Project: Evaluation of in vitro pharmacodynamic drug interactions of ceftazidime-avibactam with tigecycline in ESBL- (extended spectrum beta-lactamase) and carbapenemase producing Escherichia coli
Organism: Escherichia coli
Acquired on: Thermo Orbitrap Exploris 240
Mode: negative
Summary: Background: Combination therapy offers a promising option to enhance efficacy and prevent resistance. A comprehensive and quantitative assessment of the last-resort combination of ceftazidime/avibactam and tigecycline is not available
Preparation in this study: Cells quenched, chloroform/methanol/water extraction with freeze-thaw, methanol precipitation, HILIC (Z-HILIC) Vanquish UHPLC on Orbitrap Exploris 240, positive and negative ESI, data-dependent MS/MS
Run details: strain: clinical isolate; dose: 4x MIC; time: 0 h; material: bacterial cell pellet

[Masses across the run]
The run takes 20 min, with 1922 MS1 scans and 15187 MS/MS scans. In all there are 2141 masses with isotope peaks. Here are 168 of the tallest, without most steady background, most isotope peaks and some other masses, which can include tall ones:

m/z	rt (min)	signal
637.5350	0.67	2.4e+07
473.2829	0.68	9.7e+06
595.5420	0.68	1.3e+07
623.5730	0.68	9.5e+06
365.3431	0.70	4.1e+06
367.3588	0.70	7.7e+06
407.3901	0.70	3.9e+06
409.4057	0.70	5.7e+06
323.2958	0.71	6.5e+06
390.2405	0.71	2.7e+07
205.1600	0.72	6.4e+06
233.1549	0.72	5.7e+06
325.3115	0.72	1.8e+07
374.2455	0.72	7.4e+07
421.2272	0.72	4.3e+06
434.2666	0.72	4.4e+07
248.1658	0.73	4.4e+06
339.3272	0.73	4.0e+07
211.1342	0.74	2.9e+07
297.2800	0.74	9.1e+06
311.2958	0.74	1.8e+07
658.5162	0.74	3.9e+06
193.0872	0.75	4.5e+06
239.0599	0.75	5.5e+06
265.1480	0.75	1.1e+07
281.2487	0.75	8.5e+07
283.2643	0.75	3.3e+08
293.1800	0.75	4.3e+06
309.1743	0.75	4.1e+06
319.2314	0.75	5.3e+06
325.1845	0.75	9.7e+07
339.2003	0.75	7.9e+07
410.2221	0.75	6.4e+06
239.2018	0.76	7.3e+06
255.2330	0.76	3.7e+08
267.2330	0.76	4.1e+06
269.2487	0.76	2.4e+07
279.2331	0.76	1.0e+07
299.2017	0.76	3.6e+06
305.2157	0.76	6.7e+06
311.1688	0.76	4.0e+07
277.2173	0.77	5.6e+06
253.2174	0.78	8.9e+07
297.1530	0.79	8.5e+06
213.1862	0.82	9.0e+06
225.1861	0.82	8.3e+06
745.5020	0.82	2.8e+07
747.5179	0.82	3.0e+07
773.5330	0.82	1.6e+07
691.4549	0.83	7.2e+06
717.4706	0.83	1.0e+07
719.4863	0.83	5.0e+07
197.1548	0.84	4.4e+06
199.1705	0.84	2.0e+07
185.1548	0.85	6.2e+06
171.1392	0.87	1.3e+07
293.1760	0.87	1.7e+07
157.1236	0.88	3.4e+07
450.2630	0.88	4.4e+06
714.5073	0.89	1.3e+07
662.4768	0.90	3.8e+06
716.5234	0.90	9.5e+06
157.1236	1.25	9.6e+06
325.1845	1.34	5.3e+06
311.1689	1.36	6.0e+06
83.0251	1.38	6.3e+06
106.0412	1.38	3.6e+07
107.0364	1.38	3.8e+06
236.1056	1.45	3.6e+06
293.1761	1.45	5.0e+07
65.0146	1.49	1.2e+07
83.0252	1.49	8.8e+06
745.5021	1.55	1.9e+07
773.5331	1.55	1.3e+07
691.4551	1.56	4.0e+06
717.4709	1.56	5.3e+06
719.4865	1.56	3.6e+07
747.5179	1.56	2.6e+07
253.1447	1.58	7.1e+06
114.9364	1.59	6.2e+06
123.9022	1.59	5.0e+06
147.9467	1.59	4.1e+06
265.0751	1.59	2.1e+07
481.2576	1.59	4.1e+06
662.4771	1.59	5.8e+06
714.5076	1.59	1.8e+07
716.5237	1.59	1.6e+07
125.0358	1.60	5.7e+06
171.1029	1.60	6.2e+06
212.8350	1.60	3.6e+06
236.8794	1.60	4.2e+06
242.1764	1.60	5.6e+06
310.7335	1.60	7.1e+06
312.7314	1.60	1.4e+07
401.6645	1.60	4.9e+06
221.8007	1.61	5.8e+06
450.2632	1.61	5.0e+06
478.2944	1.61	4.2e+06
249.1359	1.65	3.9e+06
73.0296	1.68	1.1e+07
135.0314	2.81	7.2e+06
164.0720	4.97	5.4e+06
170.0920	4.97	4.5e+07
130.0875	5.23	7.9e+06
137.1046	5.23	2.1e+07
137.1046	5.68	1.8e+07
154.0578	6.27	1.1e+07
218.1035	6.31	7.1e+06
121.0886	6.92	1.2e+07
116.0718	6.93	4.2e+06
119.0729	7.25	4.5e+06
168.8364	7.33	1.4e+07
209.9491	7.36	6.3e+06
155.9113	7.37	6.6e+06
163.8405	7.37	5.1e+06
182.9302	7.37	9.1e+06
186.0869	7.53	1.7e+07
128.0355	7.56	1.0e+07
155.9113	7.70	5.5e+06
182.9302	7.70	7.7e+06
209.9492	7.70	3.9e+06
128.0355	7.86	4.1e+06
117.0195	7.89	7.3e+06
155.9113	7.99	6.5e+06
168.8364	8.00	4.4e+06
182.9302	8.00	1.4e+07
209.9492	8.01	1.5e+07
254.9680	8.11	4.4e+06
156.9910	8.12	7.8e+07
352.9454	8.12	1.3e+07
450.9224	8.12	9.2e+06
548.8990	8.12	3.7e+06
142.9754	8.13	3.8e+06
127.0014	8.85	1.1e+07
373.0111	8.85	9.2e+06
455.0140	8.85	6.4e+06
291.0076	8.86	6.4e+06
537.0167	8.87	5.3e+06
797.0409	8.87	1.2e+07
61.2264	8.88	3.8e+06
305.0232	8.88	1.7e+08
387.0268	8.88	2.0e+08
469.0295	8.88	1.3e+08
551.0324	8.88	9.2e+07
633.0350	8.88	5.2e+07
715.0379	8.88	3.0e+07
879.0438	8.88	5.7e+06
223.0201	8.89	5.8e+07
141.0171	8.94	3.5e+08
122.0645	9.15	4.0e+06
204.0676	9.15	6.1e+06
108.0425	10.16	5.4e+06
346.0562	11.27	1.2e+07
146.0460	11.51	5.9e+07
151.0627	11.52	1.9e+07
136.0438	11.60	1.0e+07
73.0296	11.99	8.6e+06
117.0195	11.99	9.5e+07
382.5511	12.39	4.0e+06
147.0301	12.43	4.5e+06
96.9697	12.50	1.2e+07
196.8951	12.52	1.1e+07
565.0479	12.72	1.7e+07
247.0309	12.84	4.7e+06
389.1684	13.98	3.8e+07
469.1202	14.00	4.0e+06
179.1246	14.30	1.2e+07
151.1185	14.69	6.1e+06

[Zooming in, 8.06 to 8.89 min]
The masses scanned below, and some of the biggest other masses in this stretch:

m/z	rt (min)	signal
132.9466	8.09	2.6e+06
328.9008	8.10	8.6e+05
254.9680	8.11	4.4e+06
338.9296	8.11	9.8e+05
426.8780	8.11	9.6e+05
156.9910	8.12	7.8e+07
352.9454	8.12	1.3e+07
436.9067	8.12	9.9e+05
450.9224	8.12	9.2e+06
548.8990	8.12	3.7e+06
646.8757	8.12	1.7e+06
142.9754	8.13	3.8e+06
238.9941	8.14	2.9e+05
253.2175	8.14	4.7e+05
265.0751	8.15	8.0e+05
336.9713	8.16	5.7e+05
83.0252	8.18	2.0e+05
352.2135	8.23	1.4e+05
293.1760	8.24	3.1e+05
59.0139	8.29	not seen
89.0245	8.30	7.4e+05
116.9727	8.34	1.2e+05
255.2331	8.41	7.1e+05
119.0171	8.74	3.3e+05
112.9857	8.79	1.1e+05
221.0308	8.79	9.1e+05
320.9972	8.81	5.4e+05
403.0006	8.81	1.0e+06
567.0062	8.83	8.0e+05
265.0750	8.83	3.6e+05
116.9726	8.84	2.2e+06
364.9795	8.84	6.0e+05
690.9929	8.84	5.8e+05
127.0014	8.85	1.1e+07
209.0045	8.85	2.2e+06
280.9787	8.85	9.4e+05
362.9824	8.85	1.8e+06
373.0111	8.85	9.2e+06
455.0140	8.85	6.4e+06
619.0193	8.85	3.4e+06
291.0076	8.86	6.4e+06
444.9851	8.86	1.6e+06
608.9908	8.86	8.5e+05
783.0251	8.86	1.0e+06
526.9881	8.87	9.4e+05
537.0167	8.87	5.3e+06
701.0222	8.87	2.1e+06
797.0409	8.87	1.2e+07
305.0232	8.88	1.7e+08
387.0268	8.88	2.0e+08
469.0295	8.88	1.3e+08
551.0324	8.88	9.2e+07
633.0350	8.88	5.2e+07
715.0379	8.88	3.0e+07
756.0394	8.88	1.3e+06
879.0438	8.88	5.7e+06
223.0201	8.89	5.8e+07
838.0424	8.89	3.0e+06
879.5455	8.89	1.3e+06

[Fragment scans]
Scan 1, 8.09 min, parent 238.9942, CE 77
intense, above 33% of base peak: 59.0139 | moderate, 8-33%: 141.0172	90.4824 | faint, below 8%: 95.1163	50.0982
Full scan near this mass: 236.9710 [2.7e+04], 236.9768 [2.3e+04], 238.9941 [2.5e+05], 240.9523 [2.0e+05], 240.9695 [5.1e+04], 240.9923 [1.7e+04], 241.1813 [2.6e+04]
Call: Likely salt cluster ion: C4H9O8PNa-. A better scan would help confirm this. (p = 0.95)

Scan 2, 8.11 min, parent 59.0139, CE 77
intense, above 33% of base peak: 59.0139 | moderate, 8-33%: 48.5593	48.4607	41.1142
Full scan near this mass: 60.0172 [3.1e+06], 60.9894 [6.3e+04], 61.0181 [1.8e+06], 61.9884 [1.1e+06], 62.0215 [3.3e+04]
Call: Composition C2H3O2-; not identified further. A better scan would help confirm this.

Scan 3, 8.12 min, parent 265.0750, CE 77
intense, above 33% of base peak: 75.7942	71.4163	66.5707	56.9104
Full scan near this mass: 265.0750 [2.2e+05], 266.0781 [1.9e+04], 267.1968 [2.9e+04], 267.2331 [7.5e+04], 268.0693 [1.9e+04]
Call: Best ion formula, uncertain: C10H17O6S-. A better scan would help confirm this. Much of the strong signal is not assigned to this ion.

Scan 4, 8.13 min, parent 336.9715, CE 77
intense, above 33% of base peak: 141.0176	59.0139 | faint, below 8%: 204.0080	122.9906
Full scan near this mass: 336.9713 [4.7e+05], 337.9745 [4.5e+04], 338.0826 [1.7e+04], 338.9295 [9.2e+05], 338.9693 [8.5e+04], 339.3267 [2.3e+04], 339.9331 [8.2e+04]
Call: Likely salt cluster ion: C8H12O8NaK2-. A better scan would help confirm this. (p = 0.77)

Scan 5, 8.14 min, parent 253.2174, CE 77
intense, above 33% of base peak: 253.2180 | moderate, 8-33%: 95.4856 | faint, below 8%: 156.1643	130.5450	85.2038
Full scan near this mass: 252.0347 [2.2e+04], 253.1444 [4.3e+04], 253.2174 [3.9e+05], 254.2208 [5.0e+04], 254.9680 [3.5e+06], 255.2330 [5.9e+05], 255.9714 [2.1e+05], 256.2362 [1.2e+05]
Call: Composition C16H29O2-; not identified further. A better scan would help confirm this.

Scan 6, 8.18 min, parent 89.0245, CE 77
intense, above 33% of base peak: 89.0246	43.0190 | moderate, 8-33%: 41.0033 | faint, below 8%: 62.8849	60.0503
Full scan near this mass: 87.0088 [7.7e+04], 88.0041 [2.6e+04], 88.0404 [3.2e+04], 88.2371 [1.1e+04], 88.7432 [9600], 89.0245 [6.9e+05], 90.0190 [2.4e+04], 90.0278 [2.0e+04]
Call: Composition C3H5O3-; not identified further. (p = 1.00).
Peak formulas, by exact mass: m/z 89.0246 C3H5O3- precursor | m/z 43.0190 C2H3O- loss of CH2O2 | m/z 41.0033 C2HO- loss of CH4O2

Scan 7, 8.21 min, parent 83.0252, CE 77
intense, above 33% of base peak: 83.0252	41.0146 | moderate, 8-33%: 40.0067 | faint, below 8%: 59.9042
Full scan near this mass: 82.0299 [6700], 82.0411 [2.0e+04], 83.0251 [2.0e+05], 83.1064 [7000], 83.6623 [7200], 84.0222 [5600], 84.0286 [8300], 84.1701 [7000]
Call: Composition C3H3N2O-; not identified further. (p = 1.00).
Possible structures for C3H4N2O [M-H]- (probability): 1,3-Dihydroimidazol-2-one, O=c1[nH]cc[nH]1, p=0.11 | Cyanoacetamide, N#CCC(N)=O, p=0.03 | none of these, p=0.86

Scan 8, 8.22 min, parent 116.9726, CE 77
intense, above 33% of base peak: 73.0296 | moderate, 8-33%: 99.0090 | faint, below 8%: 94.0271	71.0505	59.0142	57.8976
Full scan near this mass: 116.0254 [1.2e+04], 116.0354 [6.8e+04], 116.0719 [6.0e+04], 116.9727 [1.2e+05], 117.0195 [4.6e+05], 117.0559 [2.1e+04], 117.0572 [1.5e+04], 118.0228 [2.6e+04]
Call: No annotation. The spectrum may be mixed.

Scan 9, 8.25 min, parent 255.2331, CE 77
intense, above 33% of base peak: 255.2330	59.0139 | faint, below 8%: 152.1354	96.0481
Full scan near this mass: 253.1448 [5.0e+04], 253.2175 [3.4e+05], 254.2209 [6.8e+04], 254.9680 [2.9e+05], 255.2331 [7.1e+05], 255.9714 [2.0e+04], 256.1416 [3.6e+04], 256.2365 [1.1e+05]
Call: Composition C16H31O2-; not identified further. (p = 0.98).
Peak formulas, by exact mass: m/z 255.2330 C16H31O2- precursor | m/z 59.0139 C2H3O2-
Possible structures for C16H32O2 [M-H]- (probability): tetradecan-2-yl acetate, CCCCCCCCCCCCC(C)OC(C)=O, p=0.08 | Tetradecyl acetate, CCCCCCCCCCCCCCOC(C)=O, p=0.04 | tetradecan-6-yl acetate, CCCCCCCCC(CCCCC)OC(C)=O, p=0.04 | tetradecan-7-yl acetate, CCCCCCCC(CCCCCC)OC(C)=O, p=0.04 | none of these, p=0.80

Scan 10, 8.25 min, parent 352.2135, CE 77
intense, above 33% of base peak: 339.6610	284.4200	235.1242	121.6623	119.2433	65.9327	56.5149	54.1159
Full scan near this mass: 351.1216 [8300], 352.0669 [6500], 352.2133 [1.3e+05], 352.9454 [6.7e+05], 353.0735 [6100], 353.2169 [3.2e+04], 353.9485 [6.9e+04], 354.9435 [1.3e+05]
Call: Best ion formula, uncertain: C19H30NO5-. A better scan would help confirm this. Much of the strong signal is not assigned to this ion.

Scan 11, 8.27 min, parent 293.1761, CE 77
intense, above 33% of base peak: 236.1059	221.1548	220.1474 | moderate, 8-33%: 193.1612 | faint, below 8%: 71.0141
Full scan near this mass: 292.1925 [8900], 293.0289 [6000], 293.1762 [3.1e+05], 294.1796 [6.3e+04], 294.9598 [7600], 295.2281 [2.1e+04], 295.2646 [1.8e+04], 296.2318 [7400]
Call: The ion is best explained as C17H25O4-.
Peak formulas, by exact mass: m/z 236.1059 C13H16O4-• | m/z 221.1548 C14H21O2- loss of C3H4O2 | m/z 220.1474 C14H20O2-• | m/z 71.0141 C3H3O2-

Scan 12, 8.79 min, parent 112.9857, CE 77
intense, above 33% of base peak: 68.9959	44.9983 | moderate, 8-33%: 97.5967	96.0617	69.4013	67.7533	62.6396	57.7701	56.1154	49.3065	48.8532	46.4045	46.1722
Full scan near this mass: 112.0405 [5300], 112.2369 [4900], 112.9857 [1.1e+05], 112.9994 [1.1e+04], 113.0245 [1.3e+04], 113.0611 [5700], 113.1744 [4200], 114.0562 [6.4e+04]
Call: Tentatively Trifluoroacetic acid, O=C(O)C(F)(F)F (C2HF3O2, [M-H]-). Much of the strong signal is not assigned to this ion.

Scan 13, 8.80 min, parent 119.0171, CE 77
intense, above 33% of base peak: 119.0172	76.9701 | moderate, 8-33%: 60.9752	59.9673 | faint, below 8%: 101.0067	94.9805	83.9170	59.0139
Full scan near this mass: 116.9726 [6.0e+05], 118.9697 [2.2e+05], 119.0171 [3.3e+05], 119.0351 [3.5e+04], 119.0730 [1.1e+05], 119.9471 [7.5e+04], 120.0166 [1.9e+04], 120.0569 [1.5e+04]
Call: Best ion formula, uncertain: C4H7O2S-. (p = 0.51) The spectrum may be mixed.
Peak formulas, by exact mass: m/z 119.0172 C4H7O2S- precursor | m/z 101.0067 C4H5OS- loss of H2O | m/z 76.9701 CHO2S- loss of C3H6 | m/z 60.9752 CHOS- loss of C3H6O | m/z 59.0139 C2H3O2- loss of C2H4S

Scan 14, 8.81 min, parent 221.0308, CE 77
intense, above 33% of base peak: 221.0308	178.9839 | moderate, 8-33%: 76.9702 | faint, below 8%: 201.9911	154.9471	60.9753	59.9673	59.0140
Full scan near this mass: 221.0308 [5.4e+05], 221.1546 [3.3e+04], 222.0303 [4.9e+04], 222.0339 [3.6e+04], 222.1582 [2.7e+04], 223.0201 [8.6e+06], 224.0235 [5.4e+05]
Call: Reads as inorganic or metal-containing ion. (p = 0.80)

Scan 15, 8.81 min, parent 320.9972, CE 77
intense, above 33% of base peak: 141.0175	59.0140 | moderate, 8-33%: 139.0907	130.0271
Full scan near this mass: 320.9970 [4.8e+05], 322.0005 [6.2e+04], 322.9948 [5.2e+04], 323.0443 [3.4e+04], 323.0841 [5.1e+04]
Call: Likely salt cluster ion: C8H12O8Na2K-. A better scan would help confirm this. (p = 0.95)

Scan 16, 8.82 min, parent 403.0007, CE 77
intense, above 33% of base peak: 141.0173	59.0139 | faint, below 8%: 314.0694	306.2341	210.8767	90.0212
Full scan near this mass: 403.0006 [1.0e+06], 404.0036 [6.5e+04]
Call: Likely salt cluster ion: C10H15O10Na3K-. A better scan would help confirm this. (p = 0.95)

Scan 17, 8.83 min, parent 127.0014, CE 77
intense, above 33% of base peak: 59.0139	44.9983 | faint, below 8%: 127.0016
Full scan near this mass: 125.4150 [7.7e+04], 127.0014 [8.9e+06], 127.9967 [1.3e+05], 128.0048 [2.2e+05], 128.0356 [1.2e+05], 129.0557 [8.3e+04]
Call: Likely salt cluster ion: C3H4O4Na-. (p = 0.97)

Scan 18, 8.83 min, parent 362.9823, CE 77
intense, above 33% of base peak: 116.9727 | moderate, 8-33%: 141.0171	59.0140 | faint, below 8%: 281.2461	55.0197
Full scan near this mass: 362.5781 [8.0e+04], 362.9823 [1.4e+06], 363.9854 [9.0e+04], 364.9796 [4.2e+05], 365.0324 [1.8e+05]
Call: Likely salt cluster ion: C8H12O8ClNa4-. (p = 0.97)

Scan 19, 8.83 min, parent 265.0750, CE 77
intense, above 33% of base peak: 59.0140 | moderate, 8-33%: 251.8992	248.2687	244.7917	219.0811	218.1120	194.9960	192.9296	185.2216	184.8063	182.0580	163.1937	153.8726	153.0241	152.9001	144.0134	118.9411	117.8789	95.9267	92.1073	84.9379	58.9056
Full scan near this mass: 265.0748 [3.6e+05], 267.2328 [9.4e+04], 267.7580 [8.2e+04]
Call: Composition C10H17O6S-; not identified further. A better scan would help confirm this. Much of the strong signal is not assigned to this ion.

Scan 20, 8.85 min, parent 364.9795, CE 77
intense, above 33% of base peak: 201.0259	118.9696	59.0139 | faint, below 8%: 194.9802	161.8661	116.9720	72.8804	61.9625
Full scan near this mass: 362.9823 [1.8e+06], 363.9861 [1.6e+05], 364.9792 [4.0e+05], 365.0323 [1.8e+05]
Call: Candidate ion formulas, none certain: C6H11N2O12P2-, score 0.19.

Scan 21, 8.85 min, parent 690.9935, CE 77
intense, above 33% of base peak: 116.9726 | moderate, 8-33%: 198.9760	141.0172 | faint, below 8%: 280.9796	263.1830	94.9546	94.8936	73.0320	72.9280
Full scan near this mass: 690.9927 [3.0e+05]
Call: Reads as inorganic or metal-containing ion. (p = 0.80)

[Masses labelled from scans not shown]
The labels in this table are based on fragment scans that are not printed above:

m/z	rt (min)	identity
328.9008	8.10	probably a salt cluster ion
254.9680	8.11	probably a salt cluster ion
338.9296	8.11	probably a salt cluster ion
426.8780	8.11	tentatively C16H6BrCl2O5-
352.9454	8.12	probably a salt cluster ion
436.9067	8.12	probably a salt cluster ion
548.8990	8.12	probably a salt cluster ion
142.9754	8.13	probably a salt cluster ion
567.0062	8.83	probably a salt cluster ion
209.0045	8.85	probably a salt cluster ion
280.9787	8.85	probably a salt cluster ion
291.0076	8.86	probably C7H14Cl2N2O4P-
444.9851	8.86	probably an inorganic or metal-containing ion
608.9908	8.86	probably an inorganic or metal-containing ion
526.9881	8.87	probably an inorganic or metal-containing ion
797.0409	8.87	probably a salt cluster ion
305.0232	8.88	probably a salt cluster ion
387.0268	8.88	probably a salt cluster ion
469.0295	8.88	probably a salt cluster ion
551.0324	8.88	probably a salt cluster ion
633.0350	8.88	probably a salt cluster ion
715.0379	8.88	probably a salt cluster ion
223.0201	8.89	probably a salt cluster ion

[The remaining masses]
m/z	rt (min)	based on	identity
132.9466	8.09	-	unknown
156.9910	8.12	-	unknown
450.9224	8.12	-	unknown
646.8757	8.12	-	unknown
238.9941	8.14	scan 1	probably a salt cluster ion
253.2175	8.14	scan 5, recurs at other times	probably C16H29O2- (perhaps background, or a peak's tail)
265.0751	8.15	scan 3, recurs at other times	tentatively C10H17O6S- (the spectrum may be mixed) (perhaps background, or a peak's tail)
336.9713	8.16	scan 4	probably a salt cluster ion
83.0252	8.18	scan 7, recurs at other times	C3H3N2O- (perhaps background, or a peak's tail)
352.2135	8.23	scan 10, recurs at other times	tentatively C19H30NO5- (the spectrum may be mixed) (perhaps background, or a peak's tail)
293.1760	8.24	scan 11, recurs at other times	C17H25O4- (perhaps background, or a peak's tail)
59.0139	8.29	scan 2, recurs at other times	probably C2H3O2- (not in the survey scan, so doubtful) (perhaps background, or a peak's tail)
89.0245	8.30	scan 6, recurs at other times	C3H5O3- (perhaps background, or a peak's tail)
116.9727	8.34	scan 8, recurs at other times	unknown (perhaps background, or a peak's tail)
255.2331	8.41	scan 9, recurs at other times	C16H31O2- (perhaps background, or a peak's tail)
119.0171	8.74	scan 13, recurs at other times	tentatively C4H7O2S- (the spectrum may be mixed) (perhaps background, or a peak's tail)
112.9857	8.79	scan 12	tentatively Trifluoroacetic acid, C2HF3O2 [M-H]- (the spectrum may be mixed), usually a lab contaminant
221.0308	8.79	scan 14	probably an inorganic or metal-containing ion
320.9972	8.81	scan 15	probably a salt cluster ion
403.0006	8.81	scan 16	probably a salt cluster ion
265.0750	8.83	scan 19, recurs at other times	probably C10H17O6S- (the spectrum may be mixed) (perhaps background, or a peak's tail)
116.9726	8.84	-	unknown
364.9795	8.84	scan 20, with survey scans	probably an isotope peak of 362.9824
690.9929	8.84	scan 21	probably an inorganic or metal-containing ion
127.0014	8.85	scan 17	probably a salt cluster ion
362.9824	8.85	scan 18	probably a salt cluster ion
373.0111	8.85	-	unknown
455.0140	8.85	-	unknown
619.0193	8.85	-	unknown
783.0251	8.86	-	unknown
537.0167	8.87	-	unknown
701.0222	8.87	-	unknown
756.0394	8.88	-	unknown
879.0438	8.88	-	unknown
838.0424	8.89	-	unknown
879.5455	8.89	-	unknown